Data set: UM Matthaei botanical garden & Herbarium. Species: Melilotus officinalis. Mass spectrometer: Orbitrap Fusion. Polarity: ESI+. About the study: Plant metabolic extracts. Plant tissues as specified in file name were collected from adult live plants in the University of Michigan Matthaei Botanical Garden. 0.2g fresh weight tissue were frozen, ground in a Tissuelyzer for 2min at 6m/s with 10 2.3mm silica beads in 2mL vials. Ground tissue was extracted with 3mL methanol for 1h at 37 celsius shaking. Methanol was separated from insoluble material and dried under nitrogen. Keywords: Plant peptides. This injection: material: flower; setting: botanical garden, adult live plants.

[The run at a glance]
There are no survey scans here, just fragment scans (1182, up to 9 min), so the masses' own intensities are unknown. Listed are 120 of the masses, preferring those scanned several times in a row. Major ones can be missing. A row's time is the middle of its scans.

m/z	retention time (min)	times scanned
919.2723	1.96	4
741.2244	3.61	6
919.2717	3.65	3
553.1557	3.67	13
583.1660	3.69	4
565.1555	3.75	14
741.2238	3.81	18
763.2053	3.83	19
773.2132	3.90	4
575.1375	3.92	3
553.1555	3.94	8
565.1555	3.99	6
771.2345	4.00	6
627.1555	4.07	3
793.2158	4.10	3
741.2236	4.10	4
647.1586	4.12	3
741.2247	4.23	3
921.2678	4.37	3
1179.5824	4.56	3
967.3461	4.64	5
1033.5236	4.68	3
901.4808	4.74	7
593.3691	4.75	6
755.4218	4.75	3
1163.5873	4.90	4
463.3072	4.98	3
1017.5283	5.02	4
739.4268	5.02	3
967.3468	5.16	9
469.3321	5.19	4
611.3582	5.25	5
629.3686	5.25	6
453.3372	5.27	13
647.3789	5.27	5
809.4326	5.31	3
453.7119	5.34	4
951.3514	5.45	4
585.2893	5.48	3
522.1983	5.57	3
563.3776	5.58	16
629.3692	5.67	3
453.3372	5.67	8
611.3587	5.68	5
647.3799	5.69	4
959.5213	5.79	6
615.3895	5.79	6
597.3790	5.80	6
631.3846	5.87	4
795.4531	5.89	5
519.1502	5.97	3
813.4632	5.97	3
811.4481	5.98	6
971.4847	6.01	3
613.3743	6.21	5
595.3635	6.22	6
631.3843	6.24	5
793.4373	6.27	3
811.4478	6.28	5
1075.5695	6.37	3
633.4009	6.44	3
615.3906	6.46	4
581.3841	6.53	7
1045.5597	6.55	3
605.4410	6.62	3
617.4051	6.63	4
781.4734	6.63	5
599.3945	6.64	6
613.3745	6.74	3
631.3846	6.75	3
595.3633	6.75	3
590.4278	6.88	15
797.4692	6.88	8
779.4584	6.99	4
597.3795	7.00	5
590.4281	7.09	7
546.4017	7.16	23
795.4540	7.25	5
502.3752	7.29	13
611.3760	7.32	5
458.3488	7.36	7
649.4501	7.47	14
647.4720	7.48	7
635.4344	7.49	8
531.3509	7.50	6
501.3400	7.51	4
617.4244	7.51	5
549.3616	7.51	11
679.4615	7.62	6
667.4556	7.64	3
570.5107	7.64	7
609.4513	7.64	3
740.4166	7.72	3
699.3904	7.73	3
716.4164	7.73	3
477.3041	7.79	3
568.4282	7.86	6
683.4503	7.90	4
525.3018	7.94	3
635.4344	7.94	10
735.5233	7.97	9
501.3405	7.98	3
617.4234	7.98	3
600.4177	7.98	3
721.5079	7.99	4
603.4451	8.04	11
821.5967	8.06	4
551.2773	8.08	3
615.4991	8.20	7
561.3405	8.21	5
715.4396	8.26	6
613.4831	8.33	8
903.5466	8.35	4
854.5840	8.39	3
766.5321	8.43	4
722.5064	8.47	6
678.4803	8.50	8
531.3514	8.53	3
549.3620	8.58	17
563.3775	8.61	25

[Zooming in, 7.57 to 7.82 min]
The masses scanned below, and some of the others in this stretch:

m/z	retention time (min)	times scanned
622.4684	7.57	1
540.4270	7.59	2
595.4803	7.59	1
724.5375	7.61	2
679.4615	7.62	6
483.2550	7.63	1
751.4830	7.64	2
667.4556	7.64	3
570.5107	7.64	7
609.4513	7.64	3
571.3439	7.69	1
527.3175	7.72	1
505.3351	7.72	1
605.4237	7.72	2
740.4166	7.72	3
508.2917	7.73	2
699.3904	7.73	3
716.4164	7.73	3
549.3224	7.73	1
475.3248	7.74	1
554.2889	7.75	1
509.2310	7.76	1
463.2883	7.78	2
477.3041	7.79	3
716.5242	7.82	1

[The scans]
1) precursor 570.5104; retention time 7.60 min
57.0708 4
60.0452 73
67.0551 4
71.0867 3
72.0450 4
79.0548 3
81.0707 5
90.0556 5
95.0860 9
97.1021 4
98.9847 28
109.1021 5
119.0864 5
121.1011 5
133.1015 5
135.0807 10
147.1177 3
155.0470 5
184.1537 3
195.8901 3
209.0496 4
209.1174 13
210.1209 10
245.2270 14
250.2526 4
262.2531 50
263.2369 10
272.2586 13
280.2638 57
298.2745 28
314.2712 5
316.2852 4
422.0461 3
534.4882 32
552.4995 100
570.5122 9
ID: Ion C34H68NO5+, likely [M+H]+ of C34H67NO5; structure open. Estimated probability 0.97.

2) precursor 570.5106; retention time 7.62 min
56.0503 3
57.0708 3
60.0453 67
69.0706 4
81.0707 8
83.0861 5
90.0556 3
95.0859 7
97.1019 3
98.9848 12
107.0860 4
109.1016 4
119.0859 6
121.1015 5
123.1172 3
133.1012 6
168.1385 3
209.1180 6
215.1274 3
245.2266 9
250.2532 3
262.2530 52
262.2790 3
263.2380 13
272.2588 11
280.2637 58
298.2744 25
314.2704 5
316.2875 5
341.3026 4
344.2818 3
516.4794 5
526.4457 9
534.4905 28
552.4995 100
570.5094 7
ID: Ion C34H68NO5+, likely [M+H]+ of C34H67NO5; structure open. Estimated probability 0.99.

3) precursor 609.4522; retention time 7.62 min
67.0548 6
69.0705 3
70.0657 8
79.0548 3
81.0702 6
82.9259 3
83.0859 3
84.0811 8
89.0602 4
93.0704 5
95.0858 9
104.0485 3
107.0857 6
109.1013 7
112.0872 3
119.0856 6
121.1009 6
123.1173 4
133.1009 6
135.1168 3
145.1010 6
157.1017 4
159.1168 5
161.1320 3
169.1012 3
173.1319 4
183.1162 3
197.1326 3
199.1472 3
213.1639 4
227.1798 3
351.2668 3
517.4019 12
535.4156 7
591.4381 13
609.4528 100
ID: Low-mass fragments fit 109.1013 C8H13+, 95.0858 C7H11+, 84.0811 C5H10N+, 81.0702 C6H9+, 70.0657 C4H8N+. Often a marker: 84.0811 (lysine or pipecolate immonium), 70.0657 (proline immonium); isomers are possible.

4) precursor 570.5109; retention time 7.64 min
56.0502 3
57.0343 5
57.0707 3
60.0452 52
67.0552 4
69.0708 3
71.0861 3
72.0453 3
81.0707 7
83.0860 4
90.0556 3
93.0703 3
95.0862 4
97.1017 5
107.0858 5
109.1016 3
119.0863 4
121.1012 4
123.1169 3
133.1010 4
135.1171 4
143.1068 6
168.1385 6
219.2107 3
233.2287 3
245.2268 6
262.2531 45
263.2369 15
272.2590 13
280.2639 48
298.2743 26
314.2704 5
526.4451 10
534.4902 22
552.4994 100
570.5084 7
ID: Ion C34H68NO5+, likely [M+H]+ of C34H67NO5; structure open. Estimated probability 0.99.

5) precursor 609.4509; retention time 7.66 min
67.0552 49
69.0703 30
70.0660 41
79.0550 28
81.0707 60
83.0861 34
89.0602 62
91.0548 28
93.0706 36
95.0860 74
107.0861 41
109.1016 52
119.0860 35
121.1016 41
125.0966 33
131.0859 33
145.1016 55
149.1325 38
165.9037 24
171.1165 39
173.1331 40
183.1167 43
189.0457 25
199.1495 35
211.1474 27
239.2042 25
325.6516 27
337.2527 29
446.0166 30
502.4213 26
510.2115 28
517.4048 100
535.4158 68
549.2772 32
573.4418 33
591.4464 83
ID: Low-mass fragments fit 145.1016 C11H13+, 109.1016 C8H13+, 95.0860 C7H11+, 89.0602 C4H9O2+, 81.0707 C6H9+. Often a marker: 89.0602 (polyethylene glycol unit); isomers are possible.

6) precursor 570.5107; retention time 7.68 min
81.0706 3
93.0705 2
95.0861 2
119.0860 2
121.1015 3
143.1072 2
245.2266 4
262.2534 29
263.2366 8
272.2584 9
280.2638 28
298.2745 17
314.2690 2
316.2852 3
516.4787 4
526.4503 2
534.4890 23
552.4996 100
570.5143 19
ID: Ion C34H68NO5+, likely [M+H]+ of C34H67NO5; structure open. Estimated probability 0.99.

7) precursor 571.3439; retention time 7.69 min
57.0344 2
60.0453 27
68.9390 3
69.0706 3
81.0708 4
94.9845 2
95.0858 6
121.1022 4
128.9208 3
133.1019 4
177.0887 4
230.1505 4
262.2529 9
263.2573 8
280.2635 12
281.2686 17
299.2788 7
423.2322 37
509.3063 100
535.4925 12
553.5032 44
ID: Low-mass fragments fit 95.0858 C7H11+, 60.0453 C2H6NO+.

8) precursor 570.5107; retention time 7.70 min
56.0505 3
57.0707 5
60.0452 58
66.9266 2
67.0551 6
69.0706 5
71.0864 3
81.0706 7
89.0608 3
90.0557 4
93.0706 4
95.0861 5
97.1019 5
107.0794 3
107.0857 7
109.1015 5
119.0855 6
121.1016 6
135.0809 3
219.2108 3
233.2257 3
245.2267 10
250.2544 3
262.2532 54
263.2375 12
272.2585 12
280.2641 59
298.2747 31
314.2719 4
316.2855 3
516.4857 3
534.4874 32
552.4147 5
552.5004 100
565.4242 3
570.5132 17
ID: Assigned ions: 552.5004 C34H66NO4+, 280.2641 C18H34NO+. Ion C34H68NO5+, likely [M+H]+ of C34H67NO5; structure open. Estimated probability 0.99.

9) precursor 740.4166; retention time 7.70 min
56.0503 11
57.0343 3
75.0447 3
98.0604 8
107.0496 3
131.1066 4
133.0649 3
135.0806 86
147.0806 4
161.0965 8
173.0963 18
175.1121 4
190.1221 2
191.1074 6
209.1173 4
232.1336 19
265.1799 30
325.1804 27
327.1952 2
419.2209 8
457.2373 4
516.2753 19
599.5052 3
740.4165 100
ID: Assigned product ions: 325.1804 C21H25O3+, 265.1799 C16H25O3+, 232.1336 C14H18NO2+, 135.0806 C9H11O+. Ion formula probably C45H58NO8+. Estimated probability 0.59.

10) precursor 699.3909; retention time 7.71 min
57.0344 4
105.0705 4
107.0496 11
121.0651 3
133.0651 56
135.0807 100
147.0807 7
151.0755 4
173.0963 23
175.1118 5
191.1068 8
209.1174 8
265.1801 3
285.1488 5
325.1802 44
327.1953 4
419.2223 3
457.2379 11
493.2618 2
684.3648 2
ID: Tentatively CCCCOCC(O)COc1ccc(C(C)(C)c2ccc(OCC(O)COc3ccc(C(C)(C)c4ccc(OCC5CO5)cc4)cc3)cc2)cc1 or a related isomer (C43H54O8, [M+H]+). Estimated probability 0.52. Class: Benzene and substituted derivatives.
Ranked candidates for C43H54O8 [M+H]+:
- CCCCOCC(O)COc1ccc(C(C)(C)c2ccc(OCC(O)COc3ccc(C(C)(C)c4ccc(OCC5CO5)cc4)cc3)cc2)cc1 (40%)
- CC(C)COCC(O)COc1ccc(C(C)(C)c2ccc(OCC(O)COc3ccc(C(C)(C)c4ccc(OCC5CO5)cc4)cc3)cc2)cc1 (12%)
- not listed (48%)

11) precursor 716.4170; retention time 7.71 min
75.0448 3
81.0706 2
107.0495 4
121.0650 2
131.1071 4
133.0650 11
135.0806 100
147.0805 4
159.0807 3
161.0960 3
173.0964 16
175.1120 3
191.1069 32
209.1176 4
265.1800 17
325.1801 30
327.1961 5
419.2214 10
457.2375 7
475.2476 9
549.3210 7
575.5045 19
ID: Comes out with scan 10, and the two masses fit one molecule, C43H54O8, as [M+H]+ there and [M+NH4]+ here. Tentatively CCCCOCC(O)COc1ccc(C(C)(C)c2ccc(OCC(O)COc3ccc(C(C)(C)c4ccc(OCC5CO5)cc4)cc3)cc2)cc1 or a related isomer (C43H54O8, [M+NH4]+). Estimated probability 0.51.
Ranked candidates for C43H54O8 [M+NH4]+:
- CCCCOCC(O)COc1ccc(C(C)(C)c2ccc(OCC(O)COc3ccc(C(C)(C)c4ccc(OCC5CO5)cc4)cc3)cc2)cc1 (37%)
- CC(C)COCC(O)COc1ccc(C(C)(C)c2ccc(OCC(O)COc3ccc(C(C)(C)c4ccc(OCC5CO5)cc4)cc3)cc2)cc1 (15%)
- not listed (48%)

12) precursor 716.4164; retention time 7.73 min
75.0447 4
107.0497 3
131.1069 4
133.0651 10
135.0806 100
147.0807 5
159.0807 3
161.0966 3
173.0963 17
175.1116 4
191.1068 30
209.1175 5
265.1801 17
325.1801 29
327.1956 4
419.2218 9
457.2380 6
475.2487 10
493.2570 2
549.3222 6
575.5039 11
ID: Elutes with scan 10, and together they fit one molecule, C43H54O8, as [M+H]+ there and [M+NH4]+ here. Tentatively CCCCOCC(O)COc1ccc(C(C)(C)c2ccc(OCC(O)COc3ccc(C(C)(C)c4ccc(OCC5CO5)cc4)cc3)cc2)cc1 or a related isomer (C43H54O8, [M+NH4]+). Estimated probability 0.51.
Ranked candidates for C43H54O8 [M+NH4]+:
- CCCCOCC(O)COc1ccc(C(C)(C)c2ccc(OCC(O)COc3ccc(C(C)(C)c4ccc(OCC5CO5)cc4)cc3)cc2)cc1 (37%)
- CC(C)COCC(O)COc1ccc(C(C)(C)c2ccc(OCC(O)COc3ccc(C(C)(C)c4ccc(OCC5CO5)cc4)cc3)cc2)cc1 (15%)
- not listed (48%)

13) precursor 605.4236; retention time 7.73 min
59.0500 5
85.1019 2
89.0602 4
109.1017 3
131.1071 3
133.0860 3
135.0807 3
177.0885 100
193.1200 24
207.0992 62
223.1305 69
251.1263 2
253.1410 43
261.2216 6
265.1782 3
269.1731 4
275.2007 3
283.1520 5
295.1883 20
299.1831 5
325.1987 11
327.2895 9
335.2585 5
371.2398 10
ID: Tentatively Polidocanol, CCCCCCCCCCCCOCCOCCOCCOCCOCCOCCOCCOCCOCCO or a related isomer (C30H62O10, [M+Na]+). This ion alone may not settle the call. Estimated probability 0.61.

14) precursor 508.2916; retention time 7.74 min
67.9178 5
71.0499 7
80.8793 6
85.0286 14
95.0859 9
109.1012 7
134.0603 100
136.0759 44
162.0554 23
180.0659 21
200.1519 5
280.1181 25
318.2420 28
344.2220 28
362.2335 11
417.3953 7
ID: Assigned ions: 136.0759 C8H10NO+, 134.0603 C8H8NO+. Ion C27H42NO8+, likely [M+H]+ of C27H41NO8; structure open. Estimated probability 0.92.
Ranked candidates for C27H41NO8 [M+H]+:
- CCCCCCCCCCCC(=O)NC(=Cc1ccc(OC2OC(C)C(O)C(O)C2O)cc1)C(=O)O (in silico) (19%)
- not listed (81%)

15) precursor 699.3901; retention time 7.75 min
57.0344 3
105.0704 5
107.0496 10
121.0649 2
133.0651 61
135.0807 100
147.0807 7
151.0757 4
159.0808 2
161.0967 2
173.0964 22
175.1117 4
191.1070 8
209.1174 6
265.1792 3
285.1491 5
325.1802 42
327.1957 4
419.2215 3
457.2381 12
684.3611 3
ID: Fragments: 457.2381 C30H33O4+, 325.1802 C21H25O3+, 173.0964 C12H13O+, 135.0807 C9H11O+, 133.0651 C9H9O+, 107.0496 C7H7O+. Tentatively CCCCOCC(O)COc1ccc(C(C)(C)c2ccc(OCC(O)COc3ccc(C(C)(C)c4ccc(OCC5CO5)cc4)cc3)cc2)cc1 or a related isomer (C43H54O8, [M+H]+). Estimated probability 0.52.
Ranked candidates for C43H54O8 [M+H]+:
- CCCCOCC(O)COc1ccc(C(C)(C)c2ccc(OCC(O)COc3ccc(C(C)(C)c4ccc(OCC5CO5)cc4)cc3)cc2)cc1 (40%)
- CC(C)COCC(O)COc1ccc(C(C)(C)c2ccc(OCC(O)COc3ccc(C(C)(C)c4ccc(OCC5CO5)cc4)cc3)cc2)cc1 (12%)
- not listed (48%)

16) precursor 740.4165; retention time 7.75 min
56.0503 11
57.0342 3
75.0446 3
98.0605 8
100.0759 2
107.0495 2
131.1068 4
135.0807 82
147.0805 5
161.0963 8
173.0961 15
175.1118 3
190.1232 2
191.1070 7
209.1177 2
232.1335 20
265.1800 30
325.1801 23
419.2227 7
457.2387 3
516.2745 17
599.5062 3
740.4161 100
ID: Ion formula probably C45H58NO8+. Estimated probability 0.59.

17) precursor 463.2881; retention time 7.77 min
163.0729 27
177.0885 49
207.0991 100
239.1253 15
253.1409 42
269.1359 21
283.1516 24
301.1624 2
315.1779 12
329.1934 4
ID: Peaks explained: 283.1516 C10H23N2O7+, 207.0991 C8H11N6O+, 177.0885 C7H9N6+, 163.0729 C6H7N6+. Ion formula probably C19H39N6O7+. Estimated probability 0.58.

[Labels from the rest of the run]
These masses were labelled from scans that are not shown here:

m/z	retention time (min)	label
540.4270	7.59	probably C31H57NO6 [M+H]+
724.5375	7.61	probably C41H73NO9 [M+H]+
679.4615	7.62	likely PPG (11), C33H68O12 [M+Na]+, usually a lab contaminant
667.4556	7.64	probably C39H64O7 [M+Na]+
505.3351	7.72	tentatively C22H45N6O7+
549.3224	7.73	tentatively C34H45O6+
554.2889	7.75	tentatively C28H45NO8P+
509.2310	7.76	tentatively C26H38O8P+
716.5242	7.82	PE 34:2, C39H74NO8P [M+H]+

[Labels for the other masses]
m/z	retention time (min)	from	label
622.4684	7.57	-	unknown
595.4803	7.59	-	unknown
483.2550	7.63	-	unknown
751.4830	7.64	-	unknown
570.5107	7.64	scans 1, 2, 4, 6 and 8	probably C34H67NO5 [M+H]+
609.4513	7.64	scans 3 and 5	unknown
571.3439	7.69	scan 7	unknown
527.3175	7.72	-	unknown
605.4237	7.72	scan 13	tentatively Polidocanol or an isomer, C30H62O10 [M+Na]+, usually a lab contaminant
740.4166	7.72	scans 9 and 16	tentatively C45H58NO8+
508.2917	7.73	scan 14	probably C27H41NO8 [M+H]+
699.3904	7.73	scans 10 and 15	tentatively CCCCOCC(O)COc1ccc(C(C)(C)c2ccc(OCC(O)COc3ccc(C(C)(C)c4ccc(OCC5CO5)cc4)cc3)cc2)cc1 or an isomer, C43H54O8 [M+H]+
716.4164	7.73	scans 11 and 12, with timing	probably [M+NH4]+ of the molecule that gives 699.3904 (C43H54O8)
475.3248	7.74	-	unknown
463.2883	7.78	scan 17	tentatively C19H39N6O7+
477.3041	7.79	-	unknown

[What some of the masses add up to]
- At 7.73 min, 2 masses probably come from one molecule, tentatively CCCCOCC(O)COc1ccc(C(C)(C)c2ccc(OCC(O)COc3ccc(C(C)(C)c4ccc(OCC5CO5)cc4)cc3)cc2)cc1 or an isomer (C43H54O8): 699.3904 [M+H]+ and 716.4164 [M+NH4]+.